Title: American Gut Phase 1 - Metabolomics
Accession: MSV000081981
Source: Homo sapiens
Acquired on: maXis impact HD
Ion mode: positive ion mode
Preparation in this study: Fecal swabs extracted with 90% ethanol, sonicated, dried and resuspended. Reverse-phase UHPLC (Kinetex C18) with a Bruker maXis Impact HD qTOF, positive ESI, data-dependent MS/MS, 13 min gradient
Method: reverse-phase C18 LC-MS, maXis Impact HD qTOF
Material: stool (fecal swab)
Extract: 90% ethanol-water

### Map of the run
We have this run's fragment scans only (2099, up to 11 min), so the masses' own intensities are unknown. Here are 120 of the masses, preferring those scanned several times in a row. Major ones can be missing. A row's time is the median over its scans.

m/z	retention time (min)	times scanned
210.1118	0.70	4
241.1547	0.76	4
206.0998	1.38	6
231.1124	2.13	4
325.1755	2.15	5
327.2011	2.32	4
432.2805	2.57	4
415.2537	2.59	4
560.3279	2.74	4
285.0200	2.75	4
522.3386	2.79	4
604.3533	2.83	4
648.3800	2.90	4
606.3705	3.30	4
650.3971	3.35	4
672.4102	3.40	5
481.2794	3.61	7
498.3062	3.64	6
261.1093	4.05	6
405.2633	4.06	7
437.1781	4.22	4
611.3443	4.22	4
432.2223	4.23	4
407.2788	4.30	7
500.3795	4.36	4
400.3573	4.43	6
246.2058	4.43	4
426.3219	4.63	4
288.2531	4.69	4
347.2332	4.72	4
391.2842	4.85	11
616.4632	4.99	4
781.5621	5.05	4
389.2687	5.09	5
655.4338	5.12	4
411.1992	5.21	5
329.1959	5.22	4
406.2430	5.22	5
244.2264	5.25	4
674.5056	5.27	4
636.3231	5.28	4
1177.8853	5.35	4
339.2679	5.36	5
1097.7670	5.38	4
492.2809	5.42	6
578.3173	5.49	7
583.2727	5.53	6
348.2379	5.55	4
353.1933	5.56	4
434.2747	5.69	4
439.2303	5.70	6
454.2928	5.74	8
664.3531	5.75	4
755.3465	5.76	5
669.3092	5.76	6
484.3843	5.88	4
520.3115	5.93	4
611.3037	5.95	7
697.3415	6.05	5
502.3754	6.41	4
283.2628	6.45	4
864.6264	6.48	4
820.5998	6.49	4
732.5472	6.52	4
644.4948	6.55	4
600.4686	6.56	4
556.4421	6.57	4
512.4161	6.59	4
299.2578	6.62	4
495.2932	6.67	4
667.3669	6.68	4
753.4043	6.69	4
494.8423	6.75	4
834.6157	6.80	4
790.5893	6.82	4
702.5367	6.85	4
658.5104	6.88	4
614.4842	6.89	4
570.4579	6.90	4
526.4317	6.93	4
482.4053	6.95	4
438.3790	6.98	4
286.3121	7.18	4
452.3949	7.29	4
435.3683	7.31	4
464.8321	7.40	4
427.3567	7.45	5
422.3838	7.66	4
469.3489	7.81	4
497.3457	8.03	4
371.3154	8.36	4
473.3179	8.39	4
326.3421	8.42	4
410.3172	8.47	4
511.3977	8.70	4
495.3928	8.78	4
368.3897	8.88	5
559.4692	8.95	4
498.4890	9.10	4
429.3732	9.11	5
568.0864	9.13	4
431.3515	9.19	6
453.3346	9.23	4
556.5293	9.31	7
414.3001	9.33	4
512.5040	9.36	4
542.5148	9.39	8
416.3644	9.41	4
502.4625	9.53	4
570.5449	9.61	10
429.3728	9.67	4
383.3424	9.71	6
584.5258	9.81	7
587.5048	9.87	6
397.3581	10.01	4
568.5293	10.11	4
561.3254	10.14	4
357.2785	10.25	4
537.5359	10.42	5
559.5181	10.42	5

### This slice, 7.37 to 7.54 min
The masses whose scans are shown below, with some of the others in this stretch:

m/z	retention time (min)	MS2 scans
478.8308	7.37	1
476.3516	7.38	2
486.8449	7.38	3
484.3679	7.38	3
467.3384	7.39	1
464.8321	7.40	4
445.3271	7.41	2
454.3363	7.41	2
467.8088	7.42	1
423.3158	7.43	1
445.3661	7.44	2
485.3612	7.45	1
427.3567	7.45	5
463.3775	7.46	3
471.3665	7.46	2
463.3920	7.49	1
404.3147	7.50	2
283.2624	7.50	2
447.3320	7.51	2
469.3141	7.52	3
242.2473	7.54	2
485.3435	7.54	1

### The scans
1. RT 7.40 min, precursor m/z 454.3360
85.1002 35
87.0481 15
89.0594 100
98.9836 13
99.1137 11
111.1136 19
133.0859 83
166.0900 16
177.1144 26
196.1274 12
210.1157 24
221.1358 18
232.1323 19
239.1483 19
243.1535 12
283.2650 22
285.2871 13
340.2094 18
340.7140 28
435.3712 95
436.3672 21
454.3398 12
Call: Fragments with one fitting formula: 133.0859 C6H13O3+, 89.0594 C4H9O2+. Possible markers: 133.0859 (polyethylene glycol unit), 89.0594 (polyethylene glycol unit).

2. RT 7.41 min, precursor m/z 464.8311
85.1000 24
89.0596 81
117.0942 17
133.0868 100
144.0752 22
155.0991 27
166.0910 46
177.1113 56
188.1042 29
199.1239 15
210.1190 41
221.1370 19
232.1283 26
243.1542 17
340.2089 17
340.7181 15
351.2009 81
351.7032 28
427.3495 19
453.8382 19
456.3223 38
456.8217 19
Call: Fragments with one fitting formula: 89.0596 C4H9O2+. Possible markers: 89.0596 (polyethylene glycol unit).

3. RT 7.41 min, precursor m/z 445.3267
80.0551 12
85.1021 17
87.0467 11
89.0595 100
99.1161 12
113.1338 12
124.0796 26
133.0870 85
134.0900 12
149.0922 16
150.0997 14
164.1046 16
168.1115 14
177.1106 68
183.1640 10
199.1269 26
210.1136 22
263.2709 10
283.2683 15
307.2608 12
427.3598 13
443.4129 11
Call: Fragments with one fitting formula: 149.0922 C5H13N2O3+, 99.1161 C7H15+, 89.0595 C4H9O2+. Possible markers: 89.0595 (polyethylene glycol unit).

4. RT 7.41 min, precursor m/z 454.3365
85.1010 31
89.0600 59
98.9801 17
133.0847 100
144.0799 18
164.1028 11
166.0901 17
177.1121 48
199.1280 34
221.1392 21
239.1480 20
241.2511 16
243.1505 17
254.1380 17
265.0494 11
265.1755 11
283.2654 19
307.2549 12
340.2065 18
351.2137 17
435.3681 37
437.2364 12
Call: Fragments with one fitting formula: 144.0799 C10H10N+, 89.0600 C4H9O2+, 85.1010 C6H13+. Possible markers: 89.0600 (polyethylene glycol unit).

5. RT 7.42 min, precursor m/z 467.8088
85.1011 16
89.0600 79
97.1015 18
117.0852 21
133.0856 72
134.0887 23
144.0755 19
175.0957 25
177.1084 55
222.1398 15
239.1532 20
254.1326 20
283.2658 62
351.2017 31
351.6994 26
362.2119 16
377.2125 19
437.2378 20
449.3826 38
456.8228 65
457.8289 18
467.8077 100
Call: Fragments with one fitting formula: 133.0856 C6H13O3+, 97.1015 C7H13+, 89.0600 C4H9O2+, 85.1011 C6H13+. Possible markers: 133.0856 (polyethylene glycol unit), 89.0600 (polyethylene glycol unit).

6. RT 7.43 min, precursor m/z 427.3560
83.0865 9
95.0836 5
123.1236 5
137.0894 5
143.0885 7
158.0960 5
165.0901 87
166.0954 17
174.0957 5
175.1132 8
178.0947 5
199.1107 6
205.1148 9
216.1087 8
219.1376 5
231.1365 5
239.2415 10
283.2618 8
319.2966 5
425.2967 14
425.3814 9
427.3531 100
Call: Fragments with one fitting formula: 158.0960 C11H12N+. Ranked ion formulas (unconfirmed): C29H47O2+ 0.36.

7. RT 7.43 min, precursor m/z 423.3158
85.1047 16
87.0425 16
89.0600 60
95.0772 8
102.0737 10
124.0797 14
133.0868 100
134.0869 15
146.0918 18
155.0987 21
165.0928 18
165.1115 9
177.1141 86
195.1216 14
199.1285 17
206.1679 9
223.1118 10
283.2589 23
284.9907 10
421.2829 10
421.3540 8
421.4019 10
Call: Fragments with one fitting formula: 146.0918 C5H12N3O2+, 89.0600 C4H9O2+. Possible markers: 89.0600 (polyethylene glycol unit).

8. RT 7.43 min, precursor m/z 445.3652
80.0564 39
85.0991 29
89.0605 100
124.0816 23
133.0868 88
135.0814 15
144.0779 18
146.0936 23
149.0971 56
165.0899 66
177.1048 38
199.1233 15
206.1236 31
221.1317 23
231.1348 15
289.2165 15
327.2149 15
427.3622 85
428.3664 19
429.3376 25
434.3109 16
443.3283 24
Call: Composition C29H49O3+; not identified further. A better scan would help confirm this.

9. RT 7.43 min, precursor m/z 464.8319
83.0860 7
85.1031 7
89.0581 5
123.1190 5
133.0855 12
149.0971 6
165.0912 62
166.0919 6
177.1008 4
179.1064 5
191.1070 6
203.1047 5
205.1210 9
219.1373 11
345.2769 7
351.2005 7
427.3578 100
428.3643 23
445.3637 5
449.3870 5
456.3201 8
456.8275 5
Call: Fragments with one fitting formula: 165.0912 C10H13O2+, 133.0855 C6H13O3+.

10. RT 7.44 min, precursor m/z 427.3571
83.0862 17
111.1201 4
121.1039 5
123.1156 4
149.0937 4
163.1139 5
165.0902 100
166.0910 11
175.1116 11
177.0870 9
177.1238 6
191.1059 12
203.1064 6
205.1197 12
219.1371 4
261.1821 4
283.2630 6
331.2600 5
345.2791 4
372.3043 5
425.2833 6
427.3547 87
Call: Likely formula C29H46O2 ([M+H]+, ion C29H47O2+). (p = 0.84). Likely class: Prenol lipids.
Possible structures for C29H46O2 [M+H]+ (probability):
  CC(C)=CCCC(C)=CCCC(C)CCCC1(C)CCc2c(C)c(O)c(C)c(C)c2O1 (0.31)
  C=CC(C(C)CCC=C(C)CCCC(C)C)C1(C)CCc2c(C)c(O)c(C)c(C)c2O1 (0.10)
  Cc1c(C)c2c(c(C)c1O)CCC(C)(CCCC(C)CC=CC(C)C=CCC(C)C)O2 (0.07)
  none of these (0.52)
Fragment ions:
  m/z 83.0862 C6H11+
  m/z 123.1156 C9H15+
  m/z 165.0902 C10H13O2+
  m/z 175.1116 C12H15O+
  m/z 191.1059 C12H15O2+
  m/z 203.1064 C13H15O2+
  m/z 219.1371 C14H19O2+
  m/z 283.2630 C18H35O2+
  m/z 427.3547 C29H47O2+ (precursor)

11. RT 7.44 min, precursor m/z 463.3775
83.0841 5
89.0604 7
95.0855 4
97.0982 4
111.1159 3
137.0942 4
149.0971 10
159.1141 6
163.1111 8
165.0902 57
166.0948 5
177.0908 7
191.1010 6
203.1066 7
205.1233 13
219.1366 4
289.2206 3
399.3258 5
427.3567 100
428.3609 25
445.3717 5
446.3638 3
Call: Tentatively Cc1c(C)c2c(c(C)c1O)CCC(C)(CCCC(C)CCCC(C)(O)CCCC(C)(C)O)O2 or a related isomer (C29H50O4, [M+H]+). (p = 0.51). Likely class: Prenol lipids.
Possible structures for C29H50O4 [M+H]+ (probability):
  Cc1c(C)c2c(c(C)c1O)CCC(C)(CCCC(C)CCCC(C)(O)CCCC(C)(C)O)O2 (0.37)
  CC1=C(C)C(=O)C(CCC(C)(O)CCCC(C)CCCC(C)CCCC(C)(C)O)=C(C)C1=O (0.10)
  Cc1c(C)c2c(c(C)c1O)CCC(C)(CCCC(C)CC(O)CC(C)CCCC(C)(C)O)O2 (0.09)
  Cc1c(C)c2c(c(C)c1O)CC(O)C(C)(CCCC(C)CCCC(C)CCCC(C)CO)O2 (in silico) (0.04)
  none of these (0.40)
Fragment ions:
  m/z 95.0855 C7H11+
  m/z 163.1111 C11H15O+
  m/z 165.0902 C10H13O2+
  m/z 177.0908 C11H13O2+
  m/z 203.1066 C13H15O2+
  m/z 399.3258 C27H43O2+
  m/z 427.3567 C29H47O2+ (loss of 2 H2O)

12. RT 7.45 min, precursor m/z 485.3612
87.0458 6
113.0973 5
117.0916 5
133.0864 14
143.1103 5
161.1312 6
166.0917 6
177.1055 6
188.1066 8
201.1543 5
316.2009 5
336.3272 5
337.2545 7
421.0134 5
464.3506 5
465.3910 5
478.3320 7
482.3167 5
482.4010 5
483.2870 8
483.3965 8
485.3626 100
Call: Comes out with scan 11, and the two masses fit one molecule, C29H50O4, as [M+H]+ there and [M+Na]+ here. From this scan alone: Best ion formula, uncertain: C31H49O4+. A better scan would help confirm this.

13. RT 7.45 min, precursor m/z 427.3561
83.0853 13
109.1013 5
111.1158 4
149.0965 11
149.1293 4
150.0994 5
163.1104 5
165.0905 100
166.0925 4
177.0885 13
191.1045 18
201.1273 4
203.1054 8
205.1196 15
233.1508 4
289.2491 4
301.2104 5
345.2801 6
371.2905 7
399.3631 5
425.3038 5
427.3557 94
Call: Comes out with scan 11, and together they fit one molecule, C29H50O4, as [M+H]+ there and [M+H-2H2O]+ here. So this ion is probably C29H47O2+.
Fragment ions:
  m/z 83.0853 C6H11+
  m/z 109.1013 C8H13+
  m/z 111.1158 C8H15+
  m/z 149.0965 C10H13O+
  m/z 163.1104 C11H15O+
  m/z 165.0905 C10H13O2+
  m/z 203.1054 C13H15O2+
  m/z 427.3557 C29H47O2+ (precursor)

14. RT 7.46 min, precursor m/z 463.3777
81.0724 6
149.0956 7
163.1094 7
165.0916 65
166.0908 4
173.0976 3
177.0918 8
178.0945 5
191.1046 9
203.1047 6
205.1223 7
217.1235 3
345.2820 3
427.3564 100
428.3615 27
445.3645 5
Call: Composition C29H51O4+; not identified further. A better scan would help confirm this. (p = 0.96).
Fragment ions:
  m/z 149.0956 C10H13O+
  m/z 165.0916 C10H13O2+
  m/z 205.1223 C13H17O2+
  m/z 427.3564 C29H47O2+ (loss of 2 H2O)

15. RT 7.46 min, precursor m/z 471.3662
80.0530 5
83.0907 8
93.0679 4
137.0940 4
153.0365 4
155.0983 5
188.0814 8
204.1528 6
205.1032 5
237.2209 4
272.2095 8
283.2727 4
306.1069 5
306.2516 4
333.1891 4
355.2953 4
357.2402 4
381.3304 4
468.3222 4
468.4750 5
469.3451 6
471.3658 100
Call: Best ion formula, uncertain: C27H51O6+. A better scan would help confirm this.

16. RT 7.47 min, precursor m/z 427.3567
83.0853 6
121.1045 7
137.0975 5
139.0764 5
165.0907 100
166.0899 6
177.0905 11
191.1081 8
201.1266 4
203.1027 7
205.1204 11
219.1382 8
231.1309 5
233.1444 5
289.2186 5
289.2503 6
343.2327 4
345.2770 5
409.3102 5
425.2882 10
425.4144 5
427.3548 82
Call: Comes out with scan 11, and the two masses fit one molecule, C29H50O4, as [M+H]+ there and [M+H-2H2O]+ here. So this ion is probably C29H47O2+.
Fragment ions:
  m/z 83.0853 C6H11+
  m/z 165.0907 C10H13O2+
  m/z 177.0905 C11H13O2+
  m/z 201.1266 C14H17O+
  m/z 219.1382 C14H19O2+
  m/z 345.2770 C23H37O2+ (loss of C6H10)
  m/z 427.3548 C29H47O2+ (precursor)

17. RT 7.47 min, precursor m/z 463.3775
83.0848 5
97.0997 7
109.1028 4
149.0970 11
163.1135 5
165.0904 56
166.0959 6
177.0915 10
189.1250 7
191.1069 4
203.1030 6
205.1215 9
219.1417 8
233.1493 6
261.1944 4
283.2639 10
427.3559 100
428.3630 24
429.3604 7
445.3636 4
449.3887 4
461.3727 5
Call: Tentatively Cc1c(C)c2c(c(C)c1O)CCC(C)(CCCC(C)CCCC(C)(O)CCCC(C)(C)O)O2 or a related isomer (C29H50O4, [M+H]+). (p = 0.51). Likely class: Prenol lipids.
Possible structures for C29H50O4 [M+H]+ (probability):
  Cc1c(C)c2c(c(C)c1O)CCC(C)(CCCC(C)CCCC(C)(O)CCCC(C)(C)O)O2 (0.37)
  CC1=C(C)C(=O)C(CCC(C)(O)CCCC(C)CCCC(C)CCCC(C)(C)O)=C(C)C1=O (0.10)
  Cc1c(C)c2c(c(C)c1O)CCC(C)(CCCC(C)CC(O)CC(C)CCCC(C)(C)O)O2 (0.09)
  Cc1c(C)c2c(c(C)c1O)CC(O)C(C)(CCCC(C)CCCC(C)CCCC(C)CO)O2 (in silico) (0.04)
  none of these (0.40)
Fragment ions:
  m/z 83.0848 C6H11+
  m/z 165.0904 C10H13O2+
  m/z 177.0915 C11H13O2+
  m/z 191.1069 C12H15O2+
  m/z 205.1215 C13H17O2+
  m/z 427.3559 C29H47O2+ (loss of 2 H2O)
  m/z 428.3630 C29H48O2+•

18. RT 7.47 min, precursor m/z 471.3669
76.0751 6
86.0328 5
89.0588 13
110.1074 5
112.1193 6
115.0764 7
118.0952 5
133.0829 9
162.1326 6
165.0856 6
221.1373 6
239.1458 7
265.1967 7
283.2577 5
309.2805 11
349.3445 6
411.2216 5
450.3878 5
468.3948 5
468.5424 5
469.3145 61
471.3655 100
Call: Best ion formula, uncertain: C27H51O6+. A better scan would help confirm this.

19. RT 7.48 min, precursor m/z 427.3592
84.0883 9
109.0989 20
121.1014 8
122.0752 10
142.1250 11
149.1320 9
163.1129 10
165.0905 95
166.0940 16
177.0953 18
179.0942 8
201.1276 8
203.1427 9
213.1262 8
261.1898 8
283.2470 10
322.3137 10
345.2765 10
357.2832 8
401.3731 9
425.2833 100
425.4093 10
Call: Comes out with scan 11, and together they fit one molecule, C29H50O4, as [M+H]+ there and [M+H-2H2O]+ here. From this scan alone: Fragments with one fitting formula: 149.1320 C11H17+, 121.1014 C9H13+.

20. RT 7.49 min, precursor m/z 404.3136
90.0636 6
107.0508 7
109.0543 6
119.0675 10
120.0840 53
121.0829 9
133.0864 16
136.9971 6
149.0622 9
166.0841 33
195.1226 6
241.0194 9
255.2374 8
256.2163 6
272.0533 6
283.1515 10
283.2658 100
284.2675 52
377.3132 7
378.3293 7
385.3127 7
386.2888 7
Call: Composition C23H43NNaO3+; not identified further. Another ion of the same compound would help confirm this.

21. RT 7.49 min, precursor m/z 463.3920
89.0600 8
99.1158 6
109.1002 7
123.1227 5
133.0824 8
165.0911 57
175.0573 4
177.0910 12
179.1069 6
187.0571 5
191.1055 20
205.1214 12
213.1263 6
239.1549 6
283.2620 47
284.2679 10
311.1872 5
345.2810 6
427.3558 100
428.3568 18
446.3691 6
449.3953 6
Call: Fragments with one fitting formula: 165.0911 C10H13O2+, 89.0600 C4H9O2+.

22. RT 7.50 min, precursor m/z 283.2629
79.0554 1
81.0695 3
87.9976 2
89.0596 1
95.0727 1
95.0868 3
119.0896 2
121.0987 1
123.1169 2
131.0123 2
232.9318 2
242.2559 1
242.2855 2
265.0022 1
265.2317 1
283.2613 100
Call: Likely formula C18H34O2 ([M+H]+, ion C18H35O2+).

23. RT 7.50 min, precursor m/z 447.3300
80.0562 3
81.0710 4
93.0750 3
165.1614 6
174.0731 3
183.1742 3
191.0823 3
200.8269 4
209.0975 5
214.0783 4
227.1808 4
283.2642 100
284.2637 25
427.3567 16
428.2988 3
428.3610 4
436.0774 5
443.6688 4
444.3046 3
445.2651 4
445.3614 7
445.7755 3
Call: Best ion formula, uncertain: C24H47O7+. A better scan would help confirm this.

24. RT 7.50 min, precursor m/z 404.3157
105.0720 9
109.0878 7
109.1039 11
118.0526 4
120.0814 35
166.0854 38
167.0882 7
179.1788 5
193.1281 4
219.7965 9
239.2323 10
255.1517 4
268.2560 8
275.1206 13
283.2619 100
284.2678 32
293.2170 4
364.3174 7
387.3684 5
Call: Tentatively Phe-C16:0, CCCCCCCCCCCCCCCC(=O)NC(Cc1ccccc1)C(=O)O or a related isomer (C25H41NO3, [M+H]+). (p = 0.63). Likely class: Carboxylic acids and derivatives. A better scan would help confirm this.
Fragment ions:
  m/z 120.0814 C8H10N+
  m/z 166.0854 C9H12NO2+
  m/z 179.1788 C13H23+
  m/z 283.2619 C18H35O2+

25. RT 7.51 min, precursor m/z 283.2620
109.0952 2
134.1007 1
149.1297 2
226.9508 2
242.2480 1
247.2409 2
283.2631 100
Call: Composition C18H35O2+; not identified further. A better scan would help confirm this.

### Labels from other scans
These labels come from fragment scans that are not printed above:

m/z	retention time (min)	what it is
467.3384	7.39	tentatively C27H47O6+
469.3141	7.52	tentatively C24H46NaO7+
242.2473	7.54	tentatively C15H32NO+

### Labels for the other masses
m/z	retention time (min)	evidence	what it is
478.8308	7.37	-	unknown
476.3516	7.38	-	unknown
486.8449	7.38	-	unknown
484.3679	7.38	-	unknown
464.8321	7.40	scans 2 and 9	unknown
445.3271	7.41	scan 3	unknown
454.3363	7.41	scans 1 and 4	unknown
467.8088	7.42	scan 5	unknown
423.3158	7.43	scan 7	unknown
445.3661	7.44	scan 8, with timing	probably [M+H-H2O]+ of the molecule that gives 463.3775 (C29H50O4)
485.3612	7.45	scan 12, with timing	tentatively C31H49O4+, though it may just be [M+Na]+ of the molecule that gives 463.3775 (C29H50O4)
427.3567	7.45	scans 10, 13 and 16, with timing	probably [M+H-2H2O]+ of the molecule that gives 463.3775 (C29H50O4)
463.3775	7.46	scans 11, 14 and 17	tentatively Cc1c(C)c2c(c(C)c1O)CCC(C)(CCCC(C)CCCC(C)(O)CCCC(C)(C)O)O2 or an isomer, C29H50O4 [M+H]+
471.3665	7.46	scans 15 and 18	tentatively C27H51O6+
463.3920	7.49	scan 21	unknown
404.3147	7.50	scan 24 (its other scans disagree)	tentatively Phe-C16:0 or an isomer, C25H41NO3 [M+H]+
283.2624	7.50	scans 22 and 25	probably C18H34O2 [M+H]+
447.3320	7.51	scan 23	tentatively C24H47O7+
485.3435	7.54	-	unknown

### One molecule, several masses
- At 7.46 min, 3 masses probably come from one molecule, tentatively Cc1c(C)c2c(c(C)c1O)CCC(C)(CCCC(C)CCCC(C)(O)CCCC(C)(C)O)O2 or an isomer (C29H50O4): 463.3775 [M+H]+, 445.3661 [M+H-H2O]+ and 427.3567 [M+H-2H2O]+.